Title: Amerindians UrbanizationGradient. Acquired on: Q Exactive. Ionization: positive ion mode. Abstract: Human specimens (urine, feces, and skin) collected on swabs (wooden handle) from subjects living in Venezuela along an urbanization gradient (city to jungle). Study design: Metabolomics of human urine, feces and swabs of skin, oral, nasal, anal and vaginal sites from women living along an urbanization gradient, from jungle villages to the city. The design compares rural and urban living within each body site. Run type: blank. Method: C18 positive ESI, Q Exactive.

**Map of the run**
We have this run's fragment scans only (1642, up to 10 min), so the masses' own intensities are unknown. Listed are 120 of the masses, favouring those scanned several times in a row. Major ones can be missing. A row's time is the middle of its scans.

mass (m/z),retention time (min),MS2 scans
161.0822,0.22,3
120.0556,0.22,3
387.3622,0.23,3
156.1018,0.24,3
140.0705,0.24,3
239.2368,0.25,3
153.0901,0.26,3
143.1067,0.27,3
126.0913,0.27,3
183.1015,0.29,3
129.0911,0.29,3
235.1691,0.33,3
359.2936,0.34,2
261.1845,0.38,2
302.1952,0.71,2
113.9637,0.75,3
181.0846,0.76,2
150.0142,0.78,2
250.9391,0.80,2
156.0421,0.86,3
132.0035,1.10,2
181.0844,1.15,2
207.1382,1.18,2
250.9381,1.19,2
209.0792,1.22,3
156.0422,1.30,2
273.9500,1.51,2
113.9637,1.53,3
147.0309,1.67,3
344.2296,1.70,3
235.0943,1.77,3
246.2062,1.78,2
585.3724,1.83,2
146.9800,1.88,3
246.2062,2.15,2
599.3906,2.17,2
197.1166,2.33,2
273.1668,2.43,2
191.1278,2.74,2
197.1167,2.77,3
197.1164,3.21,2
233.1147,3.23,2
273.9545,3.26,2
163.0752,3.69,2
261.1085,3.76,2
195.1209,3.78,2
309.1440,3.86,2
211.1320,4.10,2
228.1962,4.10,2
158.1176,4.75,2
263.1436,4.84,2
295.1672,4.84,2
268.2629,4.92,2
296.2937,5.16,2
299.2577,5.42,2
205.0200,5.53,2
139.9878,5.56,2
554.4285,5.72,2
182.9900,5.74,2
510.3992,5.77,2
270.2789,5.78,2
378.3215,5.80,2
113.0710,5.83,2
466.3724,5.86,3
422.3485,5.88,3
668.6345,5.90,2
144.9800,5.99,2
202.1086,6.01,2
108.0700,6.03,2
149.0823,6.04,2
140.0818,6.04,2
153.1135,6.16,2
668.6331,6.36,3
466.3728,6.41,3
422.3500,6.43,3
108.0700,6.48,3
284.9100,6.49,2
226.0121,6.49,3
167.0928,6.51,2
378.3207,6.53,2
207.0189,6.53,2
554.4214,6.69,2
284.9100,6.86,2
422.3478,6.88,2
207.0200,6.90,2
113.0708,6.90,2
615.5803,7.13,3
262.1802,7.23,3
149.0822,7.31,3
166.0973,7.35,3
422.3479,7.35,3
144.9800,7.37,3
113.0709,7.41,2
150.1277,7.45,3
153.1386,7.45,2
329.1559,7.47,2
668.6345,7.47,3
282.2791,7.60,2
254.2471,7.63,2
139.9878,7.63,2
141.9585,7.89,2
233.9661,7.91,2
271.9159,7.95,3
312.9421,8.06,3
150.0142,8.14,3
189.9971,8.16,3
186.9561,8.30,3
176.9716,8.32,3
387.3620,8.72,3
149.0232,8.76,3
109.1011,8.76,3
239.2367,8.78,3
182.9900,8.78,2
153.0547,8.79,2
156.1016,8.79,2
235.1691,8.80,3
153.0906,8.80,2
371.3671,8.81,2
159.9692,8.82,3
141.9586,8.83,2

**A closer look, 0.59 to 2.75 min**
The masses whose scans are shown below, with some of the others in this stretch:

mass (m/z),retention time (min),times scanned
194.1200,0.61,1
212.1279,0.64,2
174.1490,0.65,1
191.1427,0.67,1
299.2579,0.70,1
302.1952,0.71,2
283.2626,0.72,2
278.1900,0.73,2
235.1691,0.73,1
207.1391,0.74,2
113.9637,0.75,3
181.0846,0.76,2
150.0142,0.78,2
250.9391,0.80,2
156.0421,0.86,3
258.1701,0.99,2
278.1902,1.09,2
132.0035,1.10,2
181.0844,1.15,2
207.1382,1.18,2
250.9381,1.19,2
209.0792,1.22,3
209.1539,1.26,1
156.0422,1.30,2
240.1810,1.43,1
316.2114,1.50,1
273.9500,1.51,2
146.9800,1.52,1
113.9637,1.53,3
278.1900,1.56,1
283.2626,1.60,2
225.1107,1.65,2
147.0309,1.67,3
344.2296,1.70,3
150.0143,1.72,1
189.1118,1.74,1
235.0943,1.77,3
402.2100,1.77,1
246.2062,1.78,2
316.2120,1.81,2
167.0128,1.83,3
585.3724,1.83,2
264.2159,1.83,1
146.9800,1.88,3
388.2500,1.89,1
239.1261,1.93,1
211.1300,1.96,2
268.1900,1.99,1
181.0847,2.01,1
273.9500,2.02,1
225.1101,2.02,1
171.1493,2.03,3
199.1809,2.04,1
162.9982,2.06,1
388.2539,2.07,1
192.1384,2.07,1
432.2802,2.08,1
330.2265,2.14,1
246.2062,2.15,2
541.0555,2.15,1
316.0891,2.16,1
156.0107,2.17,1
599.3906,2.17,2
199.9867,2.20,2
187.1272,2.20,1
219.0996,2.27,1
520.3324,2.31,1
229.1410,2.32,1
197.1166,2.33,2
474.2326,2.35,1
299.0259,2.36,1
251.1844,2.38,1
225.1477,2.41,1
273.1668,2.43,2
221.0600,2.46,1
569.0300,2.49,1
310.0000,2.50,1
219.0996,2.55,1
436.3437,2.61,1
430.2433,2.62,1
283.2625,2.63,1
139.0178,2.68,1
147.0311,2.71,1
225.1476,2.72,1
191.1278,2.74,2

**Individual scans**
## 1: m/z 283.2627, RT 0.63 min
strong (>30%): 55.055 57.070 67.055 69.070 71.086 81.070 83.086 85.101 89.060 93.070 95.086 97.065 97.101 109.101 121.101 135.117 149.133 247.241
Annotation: The ion is C18H35O2+. Estimated probability 1.00. Likely class: Fatty Acyls.
Fragment ions:
55.055 C4H7+
57.070 C4H9+
67.055 C5H7+
69.070 C5H9+
71.086 C5H11+
81.070 C6H9+
83.086 C6H11+
85.101 C6H13+
93.070 C7H9+
95.086 C7H11+
97.065 C6H9O+
97.101 C7H13+
109.101 C8H13+
121.101 C9H13+
135.117 C10H15+
149.133 C11H17+

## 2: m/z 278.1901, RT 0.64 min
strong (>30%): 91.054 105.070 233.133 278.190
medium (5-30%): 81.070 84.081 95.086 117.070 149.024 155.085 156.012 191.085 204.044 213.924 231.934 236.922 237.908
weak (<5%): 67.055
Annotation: The ion is C20H24N+. Estimated probability 1.00. Likely class: Dibenzocycloheptenes.
Fragment ions:
67.055 C5H7+
81.070 C6H9+
84.081 C5H10N+
91.054 C7H7+
95.086 C7H11+
105.070 C8H9+
117.070 C9H9+
155.085 C12H11+
191.085 C15H11+ (C5H13N lost)
233.133 C18H17+ (C2H7N lost)
278.190 C20H24N+ (precursor)

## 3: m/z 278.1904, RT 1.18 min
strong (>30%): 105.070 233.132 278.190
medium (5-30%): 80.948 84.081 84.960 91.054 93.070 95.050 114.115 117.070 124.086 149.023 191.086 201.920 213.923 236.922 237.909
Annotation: The ion is C20H24N+. Estimated probability 1.00. Likely class: Dibenzocycloheptenes.
Fragment ions:
84.081 C5H10N+
91.054 C7H7+
93.070 C7H9+
105.070 C8H9+
117.070 C9H9+
191.086 C15H11+ (C5H13N lost)
233.132 C18H17+ (C2H7N lost)
278.190 C20H24N+ (precursor)

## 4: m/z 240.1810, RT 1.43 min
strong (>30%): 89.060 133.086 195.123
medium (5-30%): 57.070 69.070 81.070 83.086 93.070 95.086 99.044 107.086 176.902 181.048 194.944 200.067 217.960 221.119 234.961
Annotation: Tentatively 3,6,9,12-Tetraoxatetradecan-1-ol, CCOCCOCCOCCOCCO (C10H22O5, [M+NH4]+). Estimated probability 0.66.
Fragment ions:
57.070 C4H9+
69.070 C5H9+
81.070 C6H9+
83.086 C6H11+
89.060 C4H9O2+
93.070 C7H9+
95.086 C7H11+
99.044 C5H7O2+
107.086 C8H11+
195.123 C8H19O5+ (C2H7N lost)
Possible structures for C10H22O5 [M+NH4]+ (probability):
3,6,9,12-Tetraoxatetradecan-1-ol, CCOCCOCCOCCOCCO, p=66%
none of these, p=34%

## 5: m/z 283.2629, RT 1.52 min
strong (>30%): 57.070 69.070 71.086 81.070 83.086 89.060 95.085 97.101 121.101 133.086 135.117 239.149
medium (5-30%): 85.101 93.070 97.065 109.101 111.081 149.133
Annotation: C18H35O2+; most likely C18H34O2 as [M+H]+. No structure assigned. Estimated probability 0.79.
Fragment ions:
57.070 C4H9+
69.070 C5H9+
71.086 C5H11+
81.070 C6H9+
83.086 C6H11+
85.101 C6H13+
93.070 C7H9+
95.085 C7H11+
97.065 C6H9O+
97.101 C7H13+
109.101 C8H13+
111.081 C7H11O+
121.101 C9H13+
135.117 C10H15+
149.133 C11H17+

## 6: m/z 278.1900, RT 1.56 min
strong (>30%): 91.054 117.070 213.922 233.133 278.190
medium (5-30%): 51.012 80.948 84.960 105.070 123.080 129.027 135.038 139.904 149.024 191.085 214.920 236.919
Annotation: The ion is C20H24N+. Estimated probability 1.00. Likely class: Dibenzocycloheptenes.
Fragment ions:
91.054 C7H7+
105.070 C8H9+
117.070 C9H9+
191.085 C15H11+ (C5H13N lost)
233.133 C18H17+ (C2H7N lost)
278.190 C20H24N+ (precursor)

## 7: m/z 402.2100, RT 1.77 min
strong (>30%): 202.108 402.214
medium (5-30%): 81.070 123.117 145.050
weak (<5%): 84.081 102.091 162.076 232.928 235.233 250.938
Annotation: C19H32NO8+; most likely C19H31NO8 as [M+H]+. No structure assigned. Estimated probability 0.98. Likely class: Carboxylic acids and derivatives.
Fragment ions:
81.070 C6H9+
123.117 C9H15+
145.050 C6H9O4+
162.076 C6H12NO4+
202.108 C9H16NO4+
402.214 C19H32NO8+ (precursor)
Possible structures for C19H31NO8 [M+H]+ (probability):
CC1(C)CC(OC(=O)CCC(=O)O)CC(C)(C)N1CCOC(=O)CCC(=O)O (in silico), p=22%
none of these, p=78%

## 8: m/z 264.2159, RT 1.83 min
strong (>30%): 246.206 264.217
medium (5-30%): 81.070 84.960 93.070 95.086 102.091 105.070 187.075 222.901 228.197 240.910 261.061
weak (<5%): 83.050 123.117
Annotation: The ion is C13H30NO4+. Estimated probability 1.00.
Fragment ions:
81.070 C6H9+
83.050 C5H7O+
93.070 C7H9+
95.086 C7H11+
102.091 C5H12NO+
105.070 C8H9+
123.117 C9H15+
228.197 C13H26NO2+ (2 H2O lost)
246.206 C13H28NO3+ (H2O lost)
264.217 C13H30NO4+ (precursor)

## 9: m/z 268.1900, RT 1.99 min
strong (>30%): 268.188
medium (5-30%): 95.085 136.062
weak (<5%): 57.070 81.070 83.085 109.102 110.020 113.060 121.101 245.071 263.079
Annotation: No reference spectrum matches. No formula scored well. Low-mass fragments fit 121.101 C9H13+, 109.102 C8H13+, 95.085 C7H11+, 83.085 C6H11+, 81.070 C6H9+, 57.070 C4H9+.

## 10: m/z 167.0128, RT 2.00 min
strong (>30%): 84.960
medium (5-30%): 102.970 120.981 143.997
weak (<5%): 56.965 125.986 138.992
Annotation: Likely inorganic or metal-containing ion. Estimated probability 0.80.

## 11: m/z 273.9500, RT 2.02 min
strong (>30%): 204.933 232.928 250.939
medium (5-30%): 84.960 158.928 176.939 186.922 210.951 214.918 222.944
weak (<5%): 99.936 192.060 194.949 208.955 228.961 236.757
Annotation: Likely inorganic or metal-containing ion. Estimated probability 0.80.

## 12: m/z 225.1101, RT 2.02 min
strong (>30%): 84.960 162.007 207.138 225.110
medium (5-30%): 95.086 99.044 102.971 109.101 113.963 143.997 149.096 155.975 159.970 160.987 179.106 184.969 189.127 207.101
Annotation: Best ion formula, uncertain: C10H18NaO4+. This spectrum alone may not be enough to confirm it. Much of the strong signal is not assigned to this ion.

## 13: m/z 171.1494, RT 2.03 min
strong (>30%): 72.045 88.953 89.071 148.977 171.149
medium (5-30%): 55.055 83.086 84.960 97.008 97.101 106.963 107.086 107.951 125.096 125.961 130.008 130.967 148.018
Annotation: C9H19N2O+; most likely C9H18N2O as [M+H]+. No structure assigned.

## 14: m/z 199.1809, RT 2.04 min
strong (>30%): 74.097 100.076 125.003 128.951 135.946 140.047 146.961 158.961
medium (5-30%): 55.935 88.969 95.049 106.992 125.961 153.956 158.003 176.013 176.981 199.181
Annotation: Best ion formula, uncertain: C11H23N2O+. This scan alone may not settle the call. Much of the strong signal is not assigned to this ion.

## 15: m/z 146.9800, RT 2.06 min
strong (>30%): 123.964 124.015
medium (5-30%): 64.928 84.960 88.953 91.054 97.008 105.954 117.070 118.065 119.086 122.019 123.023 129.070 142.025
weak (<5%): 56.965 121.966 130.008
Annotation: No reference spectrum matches. No formula scored well.

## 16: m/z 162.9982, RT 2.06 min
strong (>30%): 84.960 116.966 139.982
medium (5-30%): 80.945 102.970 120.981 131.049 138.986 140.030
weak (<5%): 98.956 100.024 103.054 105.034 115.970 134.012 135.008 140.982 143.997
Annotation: Likely inorganic or metal-containing ion. This scan alone may not settle the call. Estimated probability 0.78.

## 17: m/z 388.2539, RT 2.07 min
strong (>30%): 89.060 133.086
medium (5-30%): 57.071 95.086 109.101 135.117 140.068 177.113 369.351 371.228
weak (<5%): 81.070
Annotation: Likely Octaethylene glycol, OCCOCCOCCOCCOCCOCCOCCOCCO (C16H34O9, [M+NH4]+). Estimated probability 0.80. Likely class: Organooxygen compounds.
Fragment ions:
57.071 C4H9+
81.070 C6H9+
89.060 C4H9O2+ (*CCOCCO)
95.086 C7H11+
109.101 C8H13+
133.086 C6H13O3+ (*CCOCCOCCO)
135.117 C10H15+
177.113 C8H17O4+ (*CCOCCOCCOCCO)
371.228 C16H35O9+ (NH3 lost)
Possible structures for C16H34O9 [M+NH4]+ (probability):
Octaethylene glycol, OCCOCCOCCOCCOCCOCCOCCOCCO, p=80%
none of these, p=20%

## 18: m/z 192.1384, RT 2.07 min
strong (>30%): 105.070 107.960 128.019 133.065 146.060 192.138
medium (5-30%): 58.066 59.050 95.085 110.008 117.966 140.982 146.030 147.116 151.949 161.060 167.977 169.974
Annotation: Best ion formula, uncertain: C12H18NO+.

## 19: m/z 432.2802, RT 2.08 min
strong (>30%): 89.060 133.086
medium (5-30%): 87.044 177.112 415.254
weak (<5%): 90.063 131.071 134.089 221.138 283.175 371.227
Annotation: Likely Nonaethylene glycol, OCCOCCOCCOCCOCCOCCOCCOCCOCCO (C18H38O10, [M+NH4]+). Estimated probability 0.88. Likely class: Organooxygen compounds.
Fragment ions:
87.044 C4H7O2+
89.060 C4H9O2+ (*CCOCCO)
133.086 C6H13O3+ (*CCOCCOCCO)
177.112 C8H17O4+ (*CCOCCOCCOCCO)
415.254 C18H39O10+ (NH3 lost)
Possible structures for C18H38O10 [M+NH4]+ (probability):
Nonaethylene glycol, OCCOCCOCCOCCOCCOCCOCCOCCOCCO, p=88%
none of these, p=12%

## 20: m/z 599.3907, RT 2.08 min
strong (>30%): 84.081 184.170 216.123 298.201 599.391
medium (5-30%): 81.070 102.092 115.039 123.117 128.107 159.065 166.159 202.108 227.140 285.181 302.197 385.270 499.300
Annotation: Best ion formula, uncertain: C31H55N2O9+. Estimated probability 0.67.
Fragment ions:
81.070 C6H9+
84.081 C5H10N+
102.092 C5H12NO+
115.039 C5H7O3+
123.117 C9H15+
128.107 C7H14NO+
159.065 C7H11O4+
166.159 C11H20N+
184.170 C11H22NO+
202.108 C9H16NO4+
216.123 C10H18NO4+
227.140 C11H19N2O3+
285.181 C14H25N2O4+
298.201 C16H28NO4+
302.197 C15H28NO5+
385.270 C20H37N2O5+
499.300 C25H43N2O8+
599.391 C31H55N2O9+ (precursor)

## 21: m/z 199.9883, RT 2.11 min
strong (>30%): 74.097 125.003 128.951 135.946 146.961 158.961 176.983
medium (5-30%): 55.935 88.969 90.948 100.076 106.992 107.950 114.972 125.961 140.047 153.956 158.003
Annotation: Probably not a sample metabolite as such: iron adduct ion, FeC5H8N2O3+. Estimated probability 0.95.

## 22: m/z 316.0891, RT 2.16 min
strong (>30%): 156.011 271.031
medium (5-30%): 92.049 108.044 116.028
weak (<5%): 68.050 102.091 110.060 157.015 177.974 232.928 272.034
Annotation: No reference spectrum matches. No formula scored well. Mass differences fit C2H7N to 271.031. Low-mass fragments fit 92.049 C6H6N+.

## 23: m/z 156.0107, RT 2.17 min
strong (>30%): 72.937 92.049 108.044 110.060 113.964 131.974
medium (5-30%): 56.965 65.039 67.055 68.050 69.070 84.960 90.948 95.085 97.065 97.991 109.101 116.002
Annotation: C6H6NO2S+; most likely C6H5NO2S as [M+H]+. No structure assigned. Estimated probability 0.82.
Fragment ions:
65.039 C5H5+ (CHNO2S lost)
68.050 C4H6N+ (C2O2S lost)
92.049 C6H6N+ (O2S lost)
108.044 C6H6NO+ (OS lost)
113.964 C3NO2S+ (C3H6 lost)

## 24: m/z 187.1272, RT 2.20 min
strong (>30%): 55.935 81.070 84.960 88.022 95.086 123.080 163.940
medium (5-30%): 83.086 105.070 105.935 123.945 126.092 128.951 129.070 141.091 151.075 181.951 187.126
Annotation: Best ion formula, uncertain: C9H19N2S+. This spectrum alone may not be enough to confirm it. Much of the strong signal is not assigned to this ion.

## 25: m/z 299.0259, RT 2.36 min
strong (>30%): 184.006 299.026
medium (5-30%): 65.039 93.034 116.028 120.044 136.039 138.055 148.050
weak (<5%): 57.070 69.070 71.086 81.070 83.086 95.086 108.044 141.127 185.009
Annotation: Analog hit: sulfamethizole | Cc1nnc(NS(=O)(=O)c2ccc(N)cc2)s1 | [M+H]+ | delta +27.9949 | +CO. So [M+H]+ of C10H10N4O3S2. The formula is firmer than the structure.
Fragment ions:
65.039 C5H5+
93.034 C6H5O+
108.044 C6H6NO+
116.028 C3H6N3S+
120.044 C7H6NO+
136.039 C7H6NO2+
138.055 C7H8NO2+
148.050 C7H6N3O+
184.006 C7H6NO3S+
299.026 C10H11N4O3S2+ (precursor)

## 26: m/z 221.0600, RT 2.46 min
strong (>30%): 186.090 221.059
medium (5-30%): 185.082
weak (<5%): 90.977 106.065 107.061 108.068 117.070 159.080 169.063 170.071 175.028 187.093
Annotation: C10H10ClN4+; most likely C10H9ClN4 as [M+H]+. No structure assigned. Estimated probability 0.98.
Fragment ions:
185.082 C10H9N4+ (HCl lost)
186.090 C10H10N4+•
221.059 C10H10ClN4+ (precursor)
Possible structures for C10H9ClN4 [M+H]+ (probability):
4-N-(6-chloropyridazin-3-yl)benzene-1,4-diamine, Nc1ccc(Nc2ccc(Cl)nn2)cc1, p=16%
4-N-(5-chloropyrimidin-2-yl)benzene-1,4-diamine, Nc1ccc(Nc2ncc(Cl)cn2)cc1, p=4%
Nc1ccc(Nc2nccc(Cl)n2)cc1 (in silico), p=3%
none of these, p=77%

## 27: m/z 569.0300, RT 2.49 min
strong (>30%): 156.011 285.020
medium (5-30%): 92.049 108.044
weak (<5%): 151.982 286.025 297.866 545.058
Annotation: The ion is C20H19Cl2N8O4S2+. Estimated probability 1.00. Likely class: Benzene and substituted derivatives.
Fragment ions:
92.049 C6H6N+
108.044 C6H6NO+

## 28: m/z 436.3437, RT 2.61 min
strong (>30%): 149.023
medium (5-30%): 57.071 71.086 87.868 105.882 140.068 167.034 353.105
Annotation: C26H46NO4+; most likely C26H42O4 as [M+NH4]+. No structure assigned. Estimated probability 0.91. Likely class: Benzene and substituted derivatives.
Fragment ions:
57.071 C4H9+
71.086 C5H11+
149.023 C8H5O3+
167.034 C8H7O4+
Possible structures for C26H42O4 [M+NH4]+ (probability):
Dinonyl phthalate, CCCCCCCCCOC(=O)c1ccccc1C(=O)OCCCCCCCCC, p=11%
Octyl decyl phthalate, CCCCCCCCCCOC(=O)c1ccccc1C(=O)OCCCCCCCC, p=5%
1-O-heptyl 2-O-undecyl benzene-1,2-dicarboxylate, CCCCCCCCCCCOC(=O)c1ccccc1C(=O)OCCCCCCC, p=4%
bis(2-ethylheptyl) benzene-1,2-dicarboxylate, CCCCCC(CC)COC(=O)c1ccccc1C(=O)OCC(CC)CCCCC, p=3%
none of these, p=77%

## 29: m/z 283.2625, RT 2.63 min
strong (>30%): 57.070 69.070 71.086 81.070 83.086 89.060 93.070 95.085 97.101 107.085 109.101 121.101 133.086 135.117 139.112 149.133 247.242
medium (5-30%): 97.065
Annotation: C18H35O2+; most likely C18H34O2 as [M+H]+. No structure assigned. Estimated probability 0.78.
Fragment ions:
57.070 C4H9+
69.070 C5H9+
71.086 C5H11+
81.070 C6H9+
83.086 C6H11+
93.070 C7H9+
95.085 C7H11+
97.065 C6H9O+
97.101 C7H13+
107.085 C8H11+
109.101 C8H13+
121.101 C9H13+
135.117 C10H15+
139.112 C9H15O+
149.133 C11H17+
247.242 C18H31+ (2 H2O lost)

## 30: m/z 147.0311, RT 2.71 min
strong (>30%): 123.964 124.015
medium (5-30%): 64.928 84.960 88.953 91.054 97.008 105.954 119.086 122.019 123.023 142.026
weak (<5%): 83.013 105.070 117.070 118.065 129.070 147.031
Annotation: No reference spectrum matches. No formula scored well.

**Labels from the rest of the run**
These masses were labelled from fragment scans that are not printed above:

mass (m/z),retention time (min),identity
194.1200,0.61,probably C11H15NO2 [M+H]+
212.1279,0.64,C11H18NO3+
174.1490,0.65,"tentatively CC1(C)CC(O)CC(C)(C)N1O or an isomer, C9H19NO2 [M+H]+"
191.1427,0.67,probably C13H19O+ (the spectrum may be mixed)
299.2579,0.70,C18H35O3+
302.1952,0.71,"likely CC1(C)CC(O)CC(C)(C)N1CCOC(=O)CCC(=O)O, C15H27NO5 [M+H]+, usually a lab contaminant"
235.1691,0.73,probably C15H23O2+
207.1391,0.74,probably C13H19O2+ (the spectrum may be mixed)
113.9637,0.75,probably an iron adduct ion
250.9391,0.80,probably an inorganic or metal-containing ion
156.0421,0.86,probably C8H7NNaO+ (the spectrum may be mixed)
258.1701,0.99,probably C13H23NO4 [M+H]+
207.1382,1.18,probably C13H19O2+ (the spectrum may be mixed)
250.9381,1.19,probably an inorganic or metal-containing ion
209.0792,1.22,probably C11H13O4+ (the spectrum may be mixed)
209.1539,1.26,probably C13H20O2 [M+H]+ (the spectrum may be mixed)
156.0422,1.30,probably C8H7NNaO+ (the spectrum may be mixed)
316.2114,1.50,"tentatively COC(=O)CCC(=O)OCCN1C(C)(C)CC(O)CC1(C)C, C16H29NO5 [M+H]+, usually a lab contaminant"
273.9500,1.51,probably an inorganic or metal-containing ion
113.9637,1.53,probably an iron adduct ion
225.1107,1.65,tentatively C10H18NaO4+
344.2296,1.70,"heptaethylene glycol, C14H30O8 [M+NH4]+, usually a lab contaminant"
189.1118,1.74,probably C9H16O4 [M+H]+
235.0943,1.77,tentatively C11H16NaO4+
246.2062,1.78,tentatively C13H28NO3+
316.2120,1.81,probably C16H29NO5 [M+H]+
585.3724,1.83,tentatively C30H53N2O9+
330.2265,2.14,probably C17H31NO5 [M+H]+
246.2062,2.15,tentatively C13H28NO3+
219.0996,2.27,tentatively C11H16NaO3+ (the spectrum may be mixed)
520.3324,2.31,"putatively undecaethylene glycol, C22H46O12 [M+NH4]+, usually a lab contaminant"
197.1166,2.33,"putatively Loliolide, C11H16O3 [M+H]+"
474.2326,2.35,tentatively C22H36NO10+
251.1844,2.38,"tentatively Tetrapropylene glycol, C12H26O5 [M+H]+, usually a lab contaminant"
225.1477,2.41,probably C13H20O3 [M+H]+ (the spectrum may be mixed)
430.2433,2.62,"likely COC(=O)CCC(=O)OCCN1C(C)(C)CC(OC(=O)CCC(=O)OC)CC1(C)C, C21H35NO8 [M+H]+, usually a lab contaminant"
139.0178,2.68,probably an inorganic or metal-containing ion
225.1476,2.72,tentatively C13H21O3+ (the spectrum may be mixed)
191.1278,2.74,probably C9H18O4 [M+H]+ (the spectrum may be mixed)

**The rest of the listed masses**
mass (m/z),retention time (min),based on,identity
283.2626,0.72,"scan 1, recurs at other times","C18H35O2+ (perhaps background, or a peak's tail)"
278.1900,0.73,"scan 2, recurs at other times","C20H24N+ (perhaps background, or a peak's tail)"
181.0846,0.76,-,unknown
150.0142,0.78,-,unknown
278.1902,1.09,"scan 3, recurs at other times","C20H24N+ (perhaps background, or a peak's tail)"
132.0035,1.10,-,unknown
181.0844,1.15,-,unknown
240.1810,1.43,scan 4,"tentatively 3,6,9,12-Tetraoxatetradecan-1-ol, C10H22O5 [M+NH4]+, usually a lab contaminant"
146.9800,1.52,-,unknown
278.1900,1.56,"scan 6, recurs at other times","C20H24N+ (perhaps background, or a peak's tail)"
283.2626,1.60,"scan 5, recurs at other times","probably C18H34O2 [M+H]+ (perhaps background, or a peak's tail)"
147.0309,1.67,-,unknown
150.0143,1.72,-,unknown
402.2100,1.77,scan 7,probably C19H31NO8 [M+H]+
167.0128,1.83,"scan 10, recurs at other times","probably an inorganic or metal-containing ion (perhaps background, or a peak's tail)"
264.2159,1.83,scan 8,C13H30NO4+
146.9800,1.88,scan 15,unknown
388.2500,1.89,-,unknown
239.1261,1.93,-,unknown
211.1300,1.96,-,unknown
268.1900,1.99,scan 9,unknown
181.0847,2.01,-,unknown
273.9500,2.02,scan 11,probably an inorganic or metal-containing ion
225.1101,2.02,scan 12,tentatively C10H18NaO4+ (the spectrum may be mixed)
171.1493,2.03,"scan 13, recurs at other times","probably C9H18N2O [M+H]+ (perhaps background, or a peak's tail)"
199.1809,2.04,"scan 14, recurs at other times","tentatively C11H23N2O+ (the spectrum may be mixed) (perhaps background, or a peak's tail)"
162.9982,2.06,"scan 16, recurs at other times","probably an inorganic or metal-containing ion (perhaps background, or a peak's tail)"
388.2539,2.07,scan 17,"likely Octaethylene glycol, C16H34O9 [M+NH4]+, usually a lab contaminant"
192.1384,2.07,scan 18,tentatively C12H18NO+
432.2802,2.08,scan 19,"likely Nonaethylene glycol, C18H38O10 [M+NH4]+, usually a lab contaminant"
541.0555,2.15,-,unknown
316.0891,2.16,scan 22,unknown
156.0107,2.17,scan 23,probably C6H5NO2S [M+H]+
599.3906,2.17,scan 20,tentatively C31H55N2O9+
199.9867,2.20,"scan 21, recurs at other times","probably an iron adduct ion (perhaps background, or a peak's tail)"
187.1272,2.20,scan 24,tentatively C9H19N2S+ (the spectrum may be mixed)
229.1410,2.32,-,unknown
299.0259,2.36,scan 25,probably C10H10N4O3S2 [M+H]+
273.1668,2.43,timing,"probably [M+Na]+ of the molecule that gives 251.1844 (tentatively Tetrapropylene glycol), usually a lab contaminant"
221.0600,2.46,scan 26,probably C10H9ClN4 [M+H]+
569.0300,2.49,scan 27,C20H19Cl2N8O4S2+
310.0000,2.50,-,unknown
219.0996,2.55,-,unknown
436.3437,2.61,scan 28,probably C26H42O4 [M+NH4]+
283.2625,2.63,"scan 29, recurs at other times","probably C18H34O2 [M+H]+ (perhaps background, or a peak's tail)"
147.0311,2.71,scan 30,unknown

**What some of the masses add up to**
- At 2.38 min, 2 masses probably come from one molecule, tentatively Tetrapropylene glycol (C12H26O5), usually a lab contaminant: 251.1844 [M+H]+ and 273.1668 [M+Na]+.